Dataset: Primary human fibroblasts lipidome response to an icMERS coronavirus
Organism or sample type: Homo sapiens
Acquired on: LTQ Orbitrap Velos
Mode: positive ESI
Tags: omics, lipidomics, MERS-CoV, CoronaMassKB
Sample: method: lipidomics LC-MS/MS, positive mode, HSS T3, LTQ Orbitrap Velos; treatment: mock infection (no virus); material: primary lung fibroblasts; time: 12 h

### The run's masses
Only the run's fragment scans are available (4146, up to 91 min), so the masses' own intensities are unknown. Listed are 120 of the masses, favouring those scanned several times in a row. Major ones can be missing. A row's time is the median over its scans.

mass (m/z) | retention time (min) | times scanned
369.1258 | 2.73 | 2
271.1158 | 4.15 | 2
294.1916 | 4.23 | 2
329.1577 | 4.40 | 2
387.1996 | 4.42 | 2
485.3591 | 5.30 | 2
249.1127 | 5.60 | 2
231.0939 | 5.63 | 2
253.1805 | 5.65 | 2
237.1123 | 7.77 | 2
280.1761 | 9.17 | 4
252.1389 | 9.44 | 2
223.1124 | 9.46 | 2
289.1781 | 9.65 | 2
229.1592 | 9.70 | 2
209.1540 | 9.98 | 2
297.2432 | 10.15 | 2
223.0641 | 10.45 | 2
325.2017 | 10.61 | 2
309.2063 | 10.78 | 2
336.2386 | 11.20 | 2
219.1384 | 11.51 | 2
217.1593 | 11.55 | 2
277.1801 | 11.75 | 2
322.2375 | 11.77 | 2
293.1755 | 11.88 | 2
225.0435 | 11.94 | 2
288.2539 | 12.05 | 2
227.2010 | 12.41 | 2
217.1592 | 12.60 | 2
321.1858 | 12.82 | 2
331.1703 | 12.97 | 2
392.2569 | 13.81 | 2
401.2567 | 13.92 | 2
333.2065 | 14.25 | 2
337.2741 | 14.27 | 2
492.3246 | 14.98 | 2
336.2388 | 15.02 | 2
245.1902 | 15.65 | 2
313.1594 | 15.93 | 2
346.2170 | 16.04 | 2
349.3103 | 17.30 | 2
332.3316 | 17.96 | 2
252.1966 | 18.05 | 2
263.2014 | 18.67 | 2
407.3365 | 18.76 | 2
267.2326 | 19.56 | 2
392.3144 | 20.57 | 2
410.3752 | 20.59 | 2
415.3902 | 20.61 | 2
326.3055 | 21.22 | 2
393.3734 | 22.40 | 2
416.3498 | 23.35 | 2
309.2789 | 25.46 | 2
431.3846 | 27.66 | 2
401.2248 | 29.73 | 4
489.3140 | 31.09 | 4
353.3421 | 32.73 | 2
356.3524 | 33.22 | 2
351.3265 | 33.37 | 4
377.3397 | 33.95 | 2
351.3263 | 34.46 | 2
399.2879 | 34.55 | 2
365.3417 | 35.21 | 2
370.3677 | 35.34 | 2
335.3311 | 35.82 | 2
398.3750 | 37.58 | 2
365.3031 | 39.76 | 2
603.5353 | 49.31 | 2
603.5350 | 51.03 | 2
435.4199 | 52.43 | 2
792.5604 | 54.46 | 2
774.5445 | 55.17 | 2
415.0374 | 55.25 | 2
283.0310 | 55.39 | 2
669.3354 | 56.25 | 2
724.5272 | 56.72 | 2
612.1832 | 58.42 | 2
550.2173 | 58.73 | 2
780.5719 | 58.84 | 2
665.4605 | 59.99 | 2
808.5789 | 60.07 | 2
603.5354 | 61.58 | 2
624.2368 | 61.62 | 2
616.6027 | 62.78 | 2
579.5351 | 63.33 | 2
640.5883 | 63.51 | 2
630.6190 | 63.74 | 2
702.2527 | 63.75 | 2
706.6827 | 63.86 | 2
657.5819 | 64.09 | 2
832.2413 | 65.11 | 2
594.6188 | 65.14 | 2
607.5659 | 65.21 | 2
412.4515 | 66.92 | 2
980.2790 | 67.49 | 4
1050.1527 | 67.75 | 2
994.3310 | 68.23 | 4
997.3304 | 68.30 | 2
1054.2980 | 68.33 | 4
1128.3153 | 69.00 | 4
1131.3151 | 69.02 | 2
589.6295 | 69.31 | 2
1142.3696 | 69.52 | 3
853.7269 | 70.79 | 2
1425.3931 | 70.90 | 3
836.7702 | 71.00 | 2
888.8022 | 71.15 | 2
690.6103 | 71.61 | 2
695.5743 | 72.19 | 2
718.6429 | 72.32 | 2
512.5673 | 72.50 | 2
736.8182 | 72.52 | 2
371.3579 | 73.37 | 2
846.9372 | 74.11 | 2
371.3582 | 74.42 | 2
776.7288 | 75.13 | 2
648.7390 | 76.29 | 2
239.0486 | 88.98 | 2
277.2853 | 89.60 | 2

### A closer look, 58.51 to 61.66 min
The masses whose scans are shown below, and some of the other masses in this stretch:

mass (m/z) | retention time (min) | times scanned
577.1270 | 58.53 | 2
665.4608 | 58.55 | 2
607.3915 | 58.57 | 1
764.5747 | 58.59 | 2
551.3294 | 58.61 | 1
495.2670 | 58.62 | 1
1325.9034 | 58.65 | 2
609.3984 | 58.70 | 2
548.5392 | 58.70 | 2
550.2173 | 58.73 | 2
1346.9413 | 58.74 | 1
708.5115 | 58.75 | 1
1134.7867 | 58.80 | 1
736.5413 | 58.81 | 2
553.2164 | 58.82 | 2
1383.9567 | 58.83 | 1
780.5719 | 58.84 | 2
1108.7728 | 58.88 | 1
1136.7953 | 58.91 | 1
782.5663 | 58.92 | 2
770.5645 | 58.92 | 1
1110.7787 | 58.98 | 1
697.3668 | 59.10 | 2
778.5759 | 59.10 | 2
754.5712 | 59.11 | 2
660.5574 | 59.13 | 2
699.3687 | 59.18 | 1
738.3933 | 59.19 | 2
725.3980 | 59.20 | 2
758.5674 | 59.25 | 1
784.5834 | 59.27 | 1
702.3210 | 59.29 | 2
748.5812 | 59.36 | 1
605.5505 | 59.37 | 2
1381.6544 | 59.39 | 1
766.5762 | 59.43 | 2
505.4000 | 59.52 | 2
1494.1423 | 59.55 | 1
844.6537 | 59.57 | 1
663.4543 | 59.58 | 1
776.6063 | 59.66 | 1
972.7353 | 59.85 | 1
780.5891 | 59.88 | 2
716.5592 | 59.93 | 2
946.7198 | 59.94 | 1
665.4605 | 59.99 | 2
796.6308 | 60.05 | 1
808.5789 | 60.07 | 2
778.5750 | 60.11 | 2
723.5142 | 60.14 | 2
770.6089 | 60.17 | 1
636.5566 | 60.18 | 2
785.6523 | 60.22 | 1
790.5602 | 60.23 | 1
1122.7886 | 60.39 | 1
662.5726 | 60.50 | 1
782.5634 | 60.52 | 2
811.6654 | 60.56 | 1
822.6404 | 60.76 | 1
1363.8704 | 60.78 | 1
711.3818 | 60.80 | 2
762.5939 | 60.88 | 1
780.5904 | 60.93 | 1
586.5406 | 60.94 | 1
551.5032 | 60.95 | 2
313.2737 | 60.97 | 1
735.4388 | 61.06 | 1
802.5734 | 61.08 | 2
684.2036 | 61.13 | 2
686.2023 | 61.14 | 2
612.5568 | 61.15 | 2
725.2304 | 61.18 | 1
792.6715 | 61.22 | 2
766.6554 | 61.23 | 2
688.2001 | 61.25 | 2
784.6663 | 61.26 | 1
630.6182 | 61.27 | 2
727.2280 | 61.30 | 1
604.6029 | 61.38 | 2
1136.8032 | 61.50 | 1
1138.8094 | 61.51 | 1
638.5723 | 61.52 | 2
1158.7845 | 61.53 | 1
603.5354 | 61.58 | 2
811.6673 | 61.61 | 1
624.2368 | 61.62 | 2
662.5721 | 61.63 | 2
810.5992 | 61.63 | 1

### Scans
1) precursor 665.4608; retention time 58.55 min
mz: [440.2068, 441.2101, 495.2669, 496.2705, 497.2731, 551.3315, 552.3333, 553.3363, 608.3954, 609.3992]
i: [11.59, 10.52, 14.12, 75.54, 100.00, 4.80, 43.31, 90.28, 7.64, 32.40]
Tentative composition C42H64O4P+. What was isolated is the M+2 isotope of that ion.

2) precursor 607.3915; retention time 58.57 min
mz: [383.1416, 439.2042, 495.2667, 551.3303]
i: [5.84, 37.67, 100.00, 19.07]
C38H56O4P+; most likely C38H55O4P as [M+H]+. No structure assigned. Class: Organic phosphoric acids and derivatives.
Annotated peaks: 383.1416 C22H24O4P+ | 439.2042 C26H32O4P+ (C12H24 lost) | 495.2667 C30H40O4P+ (C8H16 lost) | 551.3303 C34H48O4P+ (C4H8 lost)
Possible structures for C38H55O4P [M+H]+ (probability): 0.16 CC(C)(C)c1ccc(OP(=O)(Oc2ccc(C(C)(C)C)cc2C(C)(C)C)Oc2ccc(C(C)(C)C)cc2C(C)(C)C)cc1 (in silico) | 0.04 (2-tert-butylphenyl) bis(2,4-ditert-butylphenyl) phosphate, CC(C)(C)c1ccc(OP(=O)(Oc2ccccc2C(C)(C)C)Oc2ccc(C(C)(C)C)cc2C(C)(C)C)c(C(C)(C)C)c1 | 0.80 other

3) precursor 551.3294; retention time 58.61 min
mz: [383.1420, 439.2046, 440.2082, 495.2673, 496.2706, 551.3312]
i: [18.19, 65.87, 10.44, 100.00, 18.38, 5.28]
C34H48O4P+; most likely C34H47O4P as [M+H]+. No structure assigned.
Annotated peaks: 383.1420 C22H24O4P+ (C12H24 lost) | 439.2046 C26H32O4P+ (C8H16 lost) | 495.2673 C30H40O4P+ (C4H8 lost) | 551.3312 C34H48O4P+ precursor
Possible structures for C34H47O4P [M+H]+ (probability): 0.19 bis(2,4-ditert-butylphenyl) phenyl phosphate, CC(C)(C)c1ccc(OP(=O)(Oc2ccccc2)Oc2ccc(C(C)(C)C)cc2C(C)(C)C)c(C(C)(C)C)c1 | 0.03 CC(C)(C)c1ccc(OP(=O)(Oc2ccc(C(C)(C)C)cc2)Oc2ccc(C(C)(C)C)cc2C(C)(C)C)cc1 (in silico) | 0.78 other

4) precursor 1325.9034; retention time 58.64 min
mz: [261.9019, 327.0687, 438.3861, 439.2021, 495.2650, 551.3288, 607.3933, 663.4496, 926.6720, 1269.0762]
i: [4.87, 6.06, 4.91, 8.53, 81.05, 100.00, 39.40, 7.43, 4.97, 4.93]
The ion is C84H127O8P2+. Another ion of the same compound would help confirm this. Much of the strong signal is not assigned to this ion.

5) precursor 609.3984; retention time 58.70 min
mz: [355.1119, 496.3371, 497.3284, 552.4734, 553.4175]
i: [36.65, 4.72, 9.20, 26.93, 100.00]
Tentative composition C38H56O4P+. What was isolated is the M+2 isotope of that ion.

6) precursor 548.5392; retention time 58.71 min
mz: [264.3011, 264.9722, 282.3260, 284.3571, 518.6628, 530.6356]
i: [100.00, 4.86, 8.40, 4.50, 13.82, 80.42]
The ion is C36H70NO2+. This scan alone may not settle the call. Much of the strong signal is not assigned to this ion.

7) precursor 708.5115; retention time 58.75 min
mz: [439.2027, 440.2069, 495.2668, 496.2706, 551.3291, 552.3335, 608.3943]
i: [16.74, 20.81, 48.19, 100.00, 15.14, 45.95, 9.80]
Formula candidates: C46H66N3O3+ 0.11. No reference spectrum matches.

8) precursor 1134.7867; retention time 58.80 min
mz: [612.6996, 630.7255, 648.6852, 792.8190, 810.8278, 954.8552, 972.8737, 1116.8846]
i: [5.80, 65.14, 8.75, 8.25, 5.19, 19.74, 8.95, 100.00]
Tentative composition C60H112NO18+. This scan alone may not settle the call. Much of the strong signal is not assigned to this ion.

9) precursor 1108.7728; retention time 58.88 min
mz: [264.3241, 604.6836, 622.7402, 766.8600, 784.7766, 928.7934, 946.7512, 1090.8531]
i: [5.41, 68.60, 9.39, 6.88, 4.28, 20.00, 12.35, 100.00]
Tentative composition C58H110NO18+. This scan alone may not settle the call. Much of the strong signal is not assigned to this ion.

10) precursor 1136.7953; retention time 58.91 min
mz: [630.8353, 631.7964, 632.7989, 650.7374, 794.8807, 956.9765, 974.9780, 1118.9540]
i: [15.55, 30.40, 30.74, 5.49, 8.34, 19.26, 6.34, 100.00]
Tentative composition C60H112NO18+. What was isolated is the M+2 isotope of that ion.

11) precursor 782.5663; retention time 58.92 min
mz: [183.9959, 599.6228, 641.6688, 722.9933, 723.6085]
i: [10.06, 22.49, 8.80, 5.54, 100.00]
The ion is C42H82NNaO8P+. This scan alone may not settle the call. Much of the strong signal is not assigned to this ion.

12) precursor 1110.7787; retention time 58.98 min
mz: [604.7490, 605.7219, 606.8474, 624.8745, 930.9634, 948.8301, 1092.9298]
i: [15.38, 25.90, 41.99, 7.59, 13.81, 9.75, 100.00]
Tentative composition C58H110NO18+. What was isolated is the M+2 isotope of that ion.

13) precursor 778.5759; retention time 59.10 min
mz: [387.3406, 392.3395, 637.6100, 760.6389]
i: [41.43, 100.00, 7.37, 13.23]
The ion is C45H81NO7P+. This scan alone may not settle the call.

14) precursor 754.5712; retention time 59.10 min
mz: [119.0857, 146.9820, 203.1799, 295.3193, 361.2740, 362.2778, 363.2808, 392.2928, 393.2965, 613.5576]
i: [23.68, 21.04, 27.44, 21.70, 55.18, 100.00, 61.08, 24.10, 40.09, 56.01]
Small ions: 119.0857 C9H11+. Formula candidates: C41H82NNaO7P+ 0.26. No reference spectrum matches.

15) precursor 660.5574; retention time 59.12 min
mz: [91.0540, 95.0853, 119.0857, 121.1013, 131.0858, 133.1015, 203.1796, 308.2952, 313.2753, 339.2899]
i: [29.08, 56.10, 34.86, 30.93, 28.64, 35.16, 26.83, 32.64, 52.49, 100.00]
The ion is C41H74NO5+. Class: Glycerolipids.
Annotated peaks: 91.0540 C7H7+ | 95.0853 C7H11+ | 119.0857 C9H11+ | 121.1013 C9H13+ | 131.0858 C10H11+ | 133.1015 C10H13+ | 203.1796 C15H23+ | 308.2952 C20H38NO+ | 313.2753 C19H37O3+ | 339.2899 C21H39O3+

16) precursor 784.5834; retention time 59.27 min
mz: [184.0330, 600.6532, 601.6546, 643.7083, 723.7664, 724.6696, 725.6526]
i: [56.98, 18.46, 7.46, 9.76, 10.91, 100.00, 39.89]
Tentative composition C44H83NO8P+. This scan alone may not settle the call. Much of the strong signal is not assigned to this ion.

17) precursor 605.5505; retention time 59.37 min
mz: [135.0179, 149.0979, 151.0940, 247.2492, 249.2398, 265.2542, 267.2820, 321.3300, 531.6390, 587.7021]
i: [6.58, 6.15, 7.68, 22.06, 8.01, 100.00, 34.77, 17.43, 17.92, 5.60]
Tentative composition C39H73O4+.
Annotated peaks: 265.2542 C18H33O+

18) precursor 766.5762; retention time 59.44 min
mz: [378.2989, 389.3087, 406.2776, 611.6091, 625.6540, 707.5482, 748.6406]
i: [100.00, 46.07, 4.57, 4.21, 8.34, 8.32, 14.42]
Tentative composition C44H81NO7P+. This scan alone may not settle the call.

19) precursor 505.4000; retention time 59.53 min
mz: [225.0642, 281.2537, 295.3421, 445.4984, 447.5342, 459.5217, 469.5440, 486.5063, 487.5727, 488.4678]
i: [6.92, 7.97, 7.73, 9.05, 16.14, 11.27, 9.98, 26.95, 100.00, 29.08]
Tentative composition C30H53N2O4+. This scan alone may not settle the call. Much of the strong signal is not assigned to this ion.

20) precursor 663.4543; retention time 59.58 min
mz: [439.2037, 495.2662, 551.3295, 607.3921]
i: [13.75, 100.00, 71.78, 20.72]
[M+H]+ of C42H63O4P, probably Tris(2,4-di-tert-butylphenyl)phosphate, CC(C)(C)c1ccc(OP(=O)(Oc2ccc(C(C)(C)C)cc2C(C)(C)C)Oc2ccc(C(C)(C)C)cc2C(C)(C)C)c(C(C)(C)C)c1. Class: Organic phosphoric acids and derivatives.
Annotated peaks: 439.2037 C26H32O4P+ | 495.2662 C30H40O4P+ (C12H24 lost) | 551.3295 C34H48O4P+ (C8H16 lost) | 607.3921 C38H56O4P+ (C4H8 lost)
Possible structures for C42H63O4P [M+H]+ (probability): 0.80 Tris(2,4-di-tert-butylphenyl)phosphate, CC(C)(C)c1ccc(OP(=O)(Oc2ccc(C(C)(C)C)cc2C(C)(C)C)Oc2ccc(C(C)(C)C)cc2C(C)(C)C)c(C(C)(C)C)c1 | 0.04 tris(3,5-ditert-butylphenyl) phosphate, CC(C)(C)c1cc(OP(=O)(Oc2cc(C(C)(C)C)cc(C(C)(C)C)c2)Oc2cc(C(C)(C)C)cc(C(C)(C)C)c2)cc(C(C)(C)C)c1 | 0.16 other

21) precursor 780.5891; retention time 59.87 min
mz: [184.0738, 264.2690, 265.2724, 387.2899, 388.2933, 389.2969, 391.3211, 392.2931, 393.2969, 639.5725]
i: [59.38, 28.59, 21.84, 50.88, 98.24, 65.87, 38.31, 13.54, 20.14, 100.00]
Mass differences fit C2H8NO4P to 639.5725. No formula scored well. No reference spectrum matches.

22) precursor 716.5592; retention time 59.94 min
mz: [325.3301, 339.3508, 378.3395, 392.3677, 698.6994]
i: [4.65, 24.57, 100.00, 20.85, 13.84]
The ion is C40H79NO7P+. This scan alone may not settle the call.

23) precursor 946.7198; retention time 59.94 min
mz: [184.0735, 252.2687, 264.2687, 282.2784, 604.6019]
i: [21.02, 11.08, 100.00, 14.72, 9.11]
C52H100NO13+; most likely C52H99NO13 as [M+H]+. No structure assigned. Class: Sphingolipids.
Annotated peaks: 252.2687 C17H34N+ | 264.2687 C18H34N+ | 282.2784 C18H36NO+ | 604.6019 C40H78NO2+

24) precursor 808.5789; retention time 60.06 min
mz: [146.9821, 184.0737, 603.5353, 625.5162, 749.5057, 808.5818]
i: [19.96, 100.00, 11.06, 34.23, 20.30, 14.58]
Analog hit: PC 36:1 | [M+Na]+ | delta -2.0157 | -H2. Formula C44H84NO8P, [M+Na]+. The scaffold is a hypothesis.
Annotated peaks: 146.9821 C2H5NaO4P+ | 808.5818 C44H84NNaO8P+ precursor

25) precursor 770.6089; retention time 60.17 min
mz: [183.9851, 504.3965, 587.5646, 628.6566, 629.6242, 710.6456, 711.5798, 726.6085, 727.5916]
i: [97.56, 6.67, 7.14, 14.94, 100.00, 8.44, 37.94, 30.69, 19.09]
Tentative composition C44H85NO7P+. This scan alone may not settle the call. Much of the strong signal is not assigned to this ion.

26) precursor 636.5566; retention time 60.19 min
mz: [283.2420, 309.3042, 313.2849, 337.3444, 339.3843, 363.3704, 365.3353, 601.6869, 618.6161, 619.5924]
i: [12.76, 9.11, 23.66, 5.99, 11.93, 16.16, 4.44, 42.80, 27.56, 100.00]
The ion is C39H74NO5+. This scan alone may not settle the call. Much of the strong signal is not assigned to this ion.

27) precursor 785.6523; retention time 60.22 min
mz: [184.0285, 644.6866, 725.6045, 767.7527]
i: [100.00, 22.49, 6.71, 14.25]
A weak lead: SM 40:2;O2, C45H89N2O6P, [M+H]+. This scan alone may not settle the call.
Annotated peaks: 184.0285 C8H9O3P+•

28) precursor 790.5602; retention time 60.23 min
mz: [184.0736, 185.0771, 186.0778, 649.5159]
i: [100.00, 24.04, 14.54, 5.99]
A weak lead: PS 36:1, C42H80NO10P, [M+H]+. The call may need more than this one scan.
Annotated peaks: 184.0736 C5H15NO4P+ | 649.5159 C36H74O7P+ (C6H7NO3 lost)

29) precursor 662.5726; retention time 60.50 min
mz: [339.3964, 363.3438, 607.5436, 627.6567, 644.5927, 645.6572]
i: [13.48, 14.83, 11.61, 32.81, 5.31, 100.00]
Likely inorganic or metal-containing ion. This scan alone may not settle the call.

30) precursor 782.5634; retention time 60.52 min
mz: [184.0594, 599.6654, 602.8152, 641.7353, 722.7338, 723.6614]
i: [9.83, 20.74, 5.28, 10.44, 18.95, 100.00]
The ion is C42H82NNaO8P+. This scan alone may not settle the call. Much of the strong signal is not assigned to this ion.

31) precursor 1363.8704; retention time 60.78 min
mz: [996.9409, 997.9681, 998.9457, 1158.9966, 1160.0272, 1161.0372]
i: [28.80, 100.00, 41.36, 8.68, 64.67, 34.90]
Tentative composition C68H126N2NaO23+. What was isolated is the M+2 isotope of that ion.

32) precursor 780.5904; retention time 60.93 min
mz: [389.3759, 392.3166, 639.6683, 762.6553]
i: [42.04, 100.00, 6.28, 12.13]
Tentative composition C45H83NO7P+.
Annotated peaks: 392.3166 C24H42NO3+

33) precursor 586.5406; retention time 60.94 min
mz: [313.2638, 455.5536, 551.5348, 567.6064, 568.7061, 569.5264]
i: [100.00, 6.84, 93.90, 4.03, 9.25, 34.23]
Tentative composition C35H72NO5+. Much of the strong signal is not assigned to this ion.

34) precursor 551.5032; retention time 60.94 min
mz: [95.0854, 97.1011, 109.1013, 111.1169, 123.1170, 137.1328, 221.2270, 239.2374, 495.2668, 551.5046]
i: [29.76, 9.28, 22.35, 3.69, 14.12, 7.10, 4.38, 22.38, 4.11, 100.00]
The ion is C35H67O4+. Class: Glycerolipids.
Annotated peaks: 95.0854 C7H11+ | 97.1011 C7H13+ | 109.1013 C8H13+ | 111.1169 C8H15+ | 123.1170 C9H15+ | 137.1328 C10H17+ | 221.2270 C16H29+ | 239.2374 C16H31O+ | 551.5046 C35H67O4+ precursor

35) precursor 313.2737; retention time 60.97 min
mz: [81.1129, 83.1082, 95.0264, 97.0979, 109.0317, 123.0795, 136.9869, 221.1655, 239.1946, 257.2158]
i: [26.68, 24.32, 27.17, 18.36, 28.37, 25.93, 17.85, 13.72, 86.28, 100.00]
Tentative composition C19H37O3+. This scan alone may not settle the call. Much of the strong signal is not assigned to this ion.

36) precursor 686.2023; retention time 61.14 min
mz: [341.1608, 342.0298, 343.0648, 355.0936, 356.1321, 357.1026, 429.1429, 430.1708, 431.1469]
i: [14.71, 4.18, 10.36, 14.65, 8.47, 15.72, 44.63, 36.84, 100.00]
Likely siloxane background ion. This scan alone may not settle the call.

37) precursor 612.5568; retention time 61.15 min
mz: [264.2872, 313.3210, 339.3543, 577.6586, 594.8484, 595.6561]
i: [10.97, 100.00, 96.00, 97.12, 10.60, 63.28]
Tentative composition C37H74NO5+. This scan alone may not settle the call. Much of the strong signal is not assigned to this ion.

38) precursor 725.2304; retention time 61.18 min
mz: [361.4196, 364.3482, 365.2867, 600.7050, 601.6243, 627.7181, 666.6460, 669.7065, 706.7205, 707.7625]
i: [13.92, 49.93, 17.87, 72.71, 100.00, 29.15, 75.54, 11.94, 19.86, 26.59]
Tentative composition C33H41O18+. Much of the strong signal is not assigned to this ion.

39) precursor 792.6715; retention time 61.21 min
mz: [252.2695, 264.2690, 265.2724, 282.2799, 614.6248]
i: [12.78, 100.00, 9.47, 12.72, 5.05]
Likely the lipid HexCer 42:2;O2 (C48H91NO8, [M+H-H2O]+).
Annotated peaks: 252.2695 C17H34N+ | 264.2690 C18H34N+ | 282.2799 C18H36NO+ | 614.6248 C42H80NO+ (C6H10O6 lost)

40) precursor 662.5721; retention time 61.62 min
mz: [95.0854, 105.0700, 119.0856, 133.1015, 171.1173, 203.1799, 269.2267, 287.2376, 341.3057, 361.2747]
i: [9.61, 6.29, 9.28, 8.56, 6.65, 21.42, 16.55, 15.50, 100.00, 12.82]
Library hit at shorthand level: DG 18:0_20:4 | C41H72O5 | [M+NH4]+. (diacylglycerol).
Annotated peaks: 95.0854 C7H11+ | 105.0700 C8H9+ | 119.0856 C9H11+ | 133.1015 C10H13+ | 171.1173 C13H15+ | 203.1799 C15H23+ | 269.2267 C20H29+ | 287.2376 C20H31O+ | 341.3057 C21H41O3+ | 361.2747 C23H37O3+

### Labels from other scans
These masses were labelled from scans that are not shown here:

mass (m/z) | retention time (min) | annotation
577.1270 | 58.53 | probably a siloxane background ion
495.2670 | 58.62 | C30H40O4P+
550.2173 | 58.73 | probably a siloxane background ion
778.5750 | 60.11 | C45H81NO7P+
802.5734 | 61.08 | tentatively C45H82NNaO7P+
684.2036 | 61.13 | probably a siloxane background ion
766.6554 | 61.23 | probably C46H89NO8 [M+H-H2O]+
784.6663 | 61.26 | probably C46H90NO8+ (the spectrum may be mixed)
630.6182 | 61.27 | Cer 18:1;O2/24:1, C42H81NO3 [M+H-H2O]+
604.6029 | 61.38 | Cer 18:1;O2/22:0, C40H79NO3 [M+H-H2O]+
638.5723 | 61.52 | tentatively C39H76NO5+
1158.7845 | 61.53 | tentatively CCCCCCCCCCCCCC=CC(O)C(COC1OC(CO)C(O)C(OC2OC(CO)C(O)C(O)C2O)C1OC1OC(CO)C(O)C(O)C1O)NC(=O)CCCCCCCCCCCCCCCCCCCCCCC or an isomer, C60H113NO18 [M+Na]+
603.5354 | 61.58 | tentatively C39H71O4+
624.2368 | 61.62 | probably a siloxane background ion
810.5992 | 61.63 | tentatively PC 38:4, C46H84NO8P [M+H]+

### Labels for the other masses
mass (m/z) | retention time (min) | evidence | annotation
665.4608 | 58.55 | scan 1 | perhaps an isotope peak of C42H64O4P+
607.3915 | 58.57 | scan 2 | probably C38H55O4P [M+H]+
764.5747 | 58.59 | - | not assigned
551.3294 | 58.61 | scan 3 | probably C34H47O4P [M+H]+
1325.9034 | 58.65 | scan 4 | probably C84H127O8P2+ (the spectrum may be mixed)
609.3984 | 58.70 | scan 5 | perhaps an isotope peak of C38H56O4P+
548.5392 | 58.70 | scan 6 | probably C36H70NO2+ (the spectrum may be mixed)
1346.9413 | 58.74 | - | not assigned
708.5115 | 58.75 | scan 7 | not assigned
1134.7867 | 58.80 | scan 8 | tentatively C60H112NO18+ (the spectrum may be mixed)
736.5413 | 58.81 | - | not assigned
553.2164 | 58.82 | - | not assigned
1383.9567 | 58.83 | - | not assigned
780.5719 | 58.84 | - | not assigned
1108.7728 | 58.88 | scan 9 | tentatively C58H110NO18+ (the spectrum may be mixed)
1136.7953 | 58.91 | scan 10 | perhaps an isotope peak of C60H112NO18+
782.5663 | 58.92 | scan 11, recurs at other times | probably C42H82NNaO8P+ (the spectrum may be mixed) (perhaps background, or a peak's tail)
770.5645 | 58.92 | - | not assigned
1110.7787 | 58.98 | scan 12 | perhaps an isotope peak of C58H110NO18+
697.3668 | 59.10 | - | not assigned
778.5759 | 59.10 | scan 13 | probably C45H81NO7P+
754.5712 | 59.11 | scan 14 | not assigned
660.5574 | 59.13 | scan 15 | C41H74NO5+
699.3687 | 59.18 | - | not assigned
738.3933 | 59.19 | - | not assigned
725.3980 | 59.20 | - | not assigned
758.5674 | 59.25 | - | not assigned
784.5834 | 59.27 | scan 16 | tentatively C44H83NO8P+ (the spectrum may be mixed)
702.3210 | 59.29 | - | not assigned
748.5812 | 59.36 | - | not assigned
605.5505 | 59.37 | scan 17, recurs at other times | tentatively C39H73O4+ (perhaps background, or a peak's tail)
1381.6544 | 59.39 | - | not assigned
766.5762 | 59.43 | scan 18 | tentatively C44H81NO7P+
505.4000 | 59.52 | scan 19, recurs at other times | tentatively C30H53N2O4+ (the spectrum may be mixed) (perhaps background, or a peak's tail)
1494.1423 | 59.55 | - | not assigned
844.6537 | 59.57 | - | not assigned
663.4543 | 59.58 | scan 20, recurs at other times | likely Tris(2,4-di-tert-butylphenyl)phosphate, C42H63O4P [M+H]+, usually a lab contaminant (perhaps background, or a peak's tail)
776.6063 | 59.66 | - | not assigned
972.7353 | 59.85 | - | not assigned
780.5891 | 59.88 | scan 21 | not assigned
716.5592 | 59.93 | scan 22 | probably C40H79NO7P+
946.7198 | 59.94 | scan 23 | probably C52H99NO13 [M+H]+
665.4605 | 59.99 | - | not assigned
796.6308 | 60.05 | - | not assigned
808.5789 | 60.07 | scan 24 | probably C44H84NO8P [M+Na]+
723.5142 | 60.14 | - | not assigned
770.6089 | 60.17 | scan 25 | tentatively C44H85NO7P+ (the spectrum may be mixed)
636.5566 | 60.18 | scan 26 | probably C39H74NO5+ (the spectrum may be mixed)
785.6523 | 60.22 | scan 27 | tentatively SM 40:2;O2, C45H89N2O6P [M+H]+
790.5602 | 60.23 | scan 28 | tentatively PS 36:1, C42H80NO10P [M+H]+
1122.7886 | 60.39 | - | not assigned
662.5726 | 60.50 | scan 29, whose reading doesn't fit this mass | not assigned
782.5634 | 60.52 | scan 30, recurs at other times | probably C42H82NNaO8P+ (the spectrum may be mixed) (perhaps background, or a peak's tail)
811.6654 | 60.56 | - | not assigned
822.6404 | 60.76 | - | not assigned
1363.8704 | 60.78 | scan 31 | perhaps an isotope peak of C68H126N2NaO23+
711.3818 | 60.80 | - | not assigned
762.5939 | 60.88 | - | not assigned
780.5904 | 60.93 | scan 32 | tentatively C45H83NO7P+
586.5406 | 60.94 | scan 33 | tentatively C35H72NO5+ (the spectrum may be mixed)
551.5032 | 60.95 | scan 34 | C35H67O4+
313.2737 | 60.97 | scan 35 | tentatively C19H37O3+ (the spectrum may be mixed)
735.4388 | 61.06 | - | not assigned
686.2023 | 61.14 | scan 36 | probably a siloxane background ion
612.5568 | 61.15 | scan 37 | tentatively C37H74NO5+ (the spectrum may be mixed)
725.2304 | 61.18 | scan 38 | tentatively C33H41O18+ (the spectrum may be mixed)
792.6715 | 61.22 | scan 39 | likely HexCer 42:2;O2, C48H91NO8 [M+H-H2O]+
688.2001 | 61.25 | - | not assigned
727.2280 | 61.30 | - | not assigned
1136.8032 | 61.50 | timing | probably [M+H]+ of the molecule that gives 1158.7845 (C60H113NO18)
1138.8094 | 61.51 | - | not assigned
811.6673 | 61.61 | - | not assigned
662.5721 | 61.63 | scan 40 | putatively DG 18:0_20:4, C41H72O5 [M+NH4]+

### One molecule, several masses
- At 61.53 min, 2 masses probably come from one molecule, tentatively CCCCCCCCCCCCCC=CC(O)C(COC1OC(CO)C(O)C(OC2OC(CO)C(O)C(O)C2O)C1OC1OC(CO)C(O)C(O)C1O)NC(=O)CCCCCCCCCCCCCCCCCCCCCCC or an isomer (C60H113NO18): 1158.7845 [M+Na]+ and 1136.8032 [M+H]+.